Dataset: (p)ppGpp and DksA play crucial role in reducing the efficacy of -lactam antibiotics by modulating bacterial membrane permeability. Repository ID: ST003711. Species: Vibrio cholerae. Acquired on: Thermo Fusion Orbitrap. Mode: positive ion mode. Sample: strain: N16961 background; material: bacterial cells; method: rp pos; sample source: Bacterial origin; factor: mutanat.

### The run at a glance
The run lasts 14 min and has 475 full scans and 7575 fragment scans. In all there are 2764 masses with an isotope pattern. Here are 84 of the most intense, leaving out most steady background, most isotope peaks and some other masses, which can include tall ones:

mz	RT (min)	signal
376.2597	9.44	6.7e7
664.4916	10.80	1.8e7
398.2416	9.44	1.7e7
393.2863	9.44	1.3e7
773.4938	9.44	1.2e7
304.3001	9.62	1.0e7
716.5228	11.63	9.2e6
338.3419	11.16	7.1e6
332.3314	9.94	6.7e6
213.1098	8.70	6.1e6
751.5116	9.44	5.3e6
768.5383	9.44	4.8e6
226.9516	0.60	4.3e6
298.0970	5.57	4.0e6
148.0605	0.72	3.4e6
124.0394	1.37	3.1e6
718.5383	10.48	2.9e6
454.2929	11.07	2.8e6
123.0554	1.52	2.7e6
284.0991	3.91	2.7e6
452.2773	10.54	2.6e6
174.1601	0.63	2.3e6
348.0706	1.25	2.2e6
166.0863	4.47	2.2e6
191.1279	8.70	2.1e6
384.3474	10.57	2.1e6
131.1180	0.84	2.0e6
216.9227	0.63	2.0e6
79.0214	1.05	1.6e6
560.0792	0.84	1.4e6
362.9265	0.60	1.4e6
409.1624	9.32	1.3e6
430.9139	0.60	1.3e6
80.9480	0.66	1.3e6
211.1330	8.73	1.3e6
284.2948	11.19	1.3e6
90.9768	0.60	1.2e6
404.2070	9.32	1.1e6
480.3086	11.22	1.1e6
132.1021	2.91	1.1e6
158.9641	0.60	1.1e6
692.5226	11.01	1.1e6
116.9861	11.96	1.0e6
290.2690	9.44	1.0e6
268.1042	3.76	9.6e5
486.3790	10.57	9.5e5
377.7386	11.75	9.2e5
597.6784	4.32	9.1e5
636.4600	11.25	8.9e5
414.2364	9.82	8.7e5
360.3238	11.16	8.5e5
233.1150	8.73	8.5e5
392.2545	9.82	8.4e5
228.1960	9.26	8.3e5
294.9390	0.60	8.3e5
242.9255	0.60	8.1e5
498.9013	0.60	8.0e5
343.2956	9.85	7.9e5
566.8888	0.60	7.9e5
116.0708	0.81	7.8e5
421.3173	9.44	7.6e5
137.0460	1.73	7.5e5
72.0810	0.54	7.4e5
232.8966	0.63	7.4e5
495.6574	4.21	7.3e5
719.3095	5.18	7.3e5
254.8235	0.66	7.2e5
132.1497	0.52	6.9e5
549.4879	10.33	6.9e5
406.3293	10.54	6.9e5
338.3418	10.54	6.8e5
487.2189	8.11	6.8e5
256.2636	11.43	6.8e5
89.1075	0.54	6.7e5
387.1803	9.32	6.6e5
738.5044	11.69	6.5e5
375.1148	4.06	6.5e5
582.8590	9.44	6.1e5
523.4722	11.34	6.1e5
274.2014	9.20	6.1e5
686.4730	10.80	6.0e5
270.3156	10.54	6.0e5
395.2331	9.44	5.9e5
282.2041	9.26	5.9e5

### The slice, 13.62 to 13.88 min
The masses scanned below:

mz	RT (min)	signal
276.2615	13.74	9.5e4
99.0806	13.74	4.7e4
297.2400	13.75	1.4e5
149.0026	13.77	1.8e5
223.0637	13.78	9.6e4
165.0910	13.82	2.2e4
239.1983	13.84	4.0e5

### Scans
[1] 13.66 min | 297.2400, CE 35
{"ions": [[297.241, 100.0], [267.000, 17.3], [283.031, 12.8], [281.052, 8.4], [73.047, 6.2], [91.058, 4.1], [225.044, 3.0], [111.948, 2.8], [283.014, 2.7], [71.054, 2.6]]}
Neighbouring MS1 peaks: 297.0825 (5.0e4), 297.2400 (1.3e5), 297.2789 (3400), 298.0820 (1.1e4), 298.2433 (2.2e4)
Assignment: The ion is C16H34NaO3+. This ion alone may not settle the call.

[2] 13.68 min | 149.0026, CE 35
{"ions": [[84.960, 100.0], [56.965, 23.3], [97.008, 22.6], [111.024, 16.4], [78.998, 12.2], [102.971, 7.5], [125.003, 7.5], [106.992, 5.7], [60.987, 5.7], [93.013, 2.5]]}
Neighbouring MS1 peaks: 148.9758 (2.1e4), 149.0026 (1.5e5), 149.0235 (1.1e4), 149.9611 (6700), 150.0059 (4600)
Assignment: Reads as calcium adduct ion (CaC5H5N2O+). Estimated probability 0.70.

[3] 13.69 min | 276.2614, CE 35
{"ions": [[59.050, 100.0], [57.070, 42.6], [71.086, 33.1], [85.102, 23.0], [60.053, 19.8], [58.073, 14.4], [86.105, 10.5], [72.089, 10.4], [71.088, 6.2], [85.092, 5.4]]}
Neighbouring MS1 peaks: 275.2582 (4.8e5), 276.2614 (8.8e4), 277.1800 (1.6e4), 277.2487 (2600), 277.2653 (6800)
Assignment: Ion C16H35O3+, likely [M+H]+ of C16H34O3; structure open. What was isolated is the M+1 isotope of that ion. Estimated probability 0.92.

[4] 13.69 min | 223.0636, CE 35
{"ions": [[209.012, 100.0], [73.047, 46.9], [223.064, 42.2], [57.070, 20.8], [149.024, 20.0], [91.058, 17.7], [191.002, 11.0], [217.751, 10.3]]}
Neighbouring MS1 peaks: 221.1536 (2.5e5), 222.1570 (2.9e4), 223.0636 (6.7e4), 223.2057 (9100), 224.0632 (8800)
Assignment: Likely metal adduct ion. Estimated probability 0.55.

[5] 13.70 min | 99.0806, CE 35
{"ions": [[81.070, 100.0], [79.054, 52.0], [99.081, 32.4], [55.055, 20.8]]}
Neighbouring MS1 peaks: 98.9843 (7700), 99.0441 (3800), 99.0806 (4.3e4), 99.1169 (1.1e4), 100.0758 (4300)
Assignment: Ion C6H11O+, likely [M+H]+ of C6H10O; structure open. Estimated probability 0.78.
Possible structures for C6H10O [M+H]+ (probability): Cyclohexanone, O=C1CCCCC1 0.13 | 3-methylcyclopentanone, CC1CCC(=O)C1 0.08 | 4-hexen-3-one, CC=CC(=O)CC 0.07 | not listed 0.72
Assigned peaks: 99.081 precursor | 81.070 C6H9+ | 55.055 C4H7+

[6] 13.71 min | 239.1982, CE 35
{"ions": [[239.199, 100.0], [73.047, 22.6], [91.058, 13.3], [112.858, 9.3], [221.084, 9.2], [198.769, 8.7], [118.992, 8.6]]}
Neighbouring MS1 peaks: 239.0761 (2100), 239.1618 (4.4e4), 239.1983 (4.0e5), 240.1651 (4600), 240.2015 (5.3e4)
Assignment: Likely siloxane background ion. This scan alone may not settle the call. Estimated probability 0.93.

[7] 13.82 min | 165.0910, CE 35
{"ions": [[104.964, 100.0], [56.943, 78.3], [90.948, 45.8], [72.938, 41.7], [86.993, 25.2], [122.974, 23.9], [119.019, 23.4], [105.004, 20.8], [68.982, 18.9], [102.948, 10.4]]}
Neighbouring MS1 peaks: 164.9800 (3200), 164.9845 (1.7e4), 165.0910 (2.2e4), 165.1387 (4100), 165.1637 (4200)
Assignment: Ion formula probably C10H13O2+. Some main peaks are unassigned, so the spectrum may be mixed. The spectrum may be mixed.

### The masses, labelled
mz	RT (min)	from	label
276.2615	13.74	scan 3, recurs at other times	perhaps an isotope peak of C16H35O3+ (perhaps background, or a peak's tail)
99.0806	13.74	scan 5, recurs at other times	probably C6H10O [M+H]+ (perhaps background, or a peak's tail)
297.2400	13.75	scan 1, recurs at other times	probably C16H34NaO3+ (perhaps background, or a peak's tail)
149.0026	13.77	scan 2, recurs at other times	probably a calcium adduct ion (perhaps background, or a peak's tail)
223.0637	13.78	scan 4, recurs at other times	probably a metal adduct ion (perhaps background, or a peak's tail)
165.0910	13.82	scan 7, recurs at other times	tentatively C10H13O2+ (the spectrum may be mixed) (perhaps background, or a peak's tail)
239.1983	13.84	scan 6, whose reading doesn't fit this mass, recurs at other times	no label (perhaps background, or a peak's tail)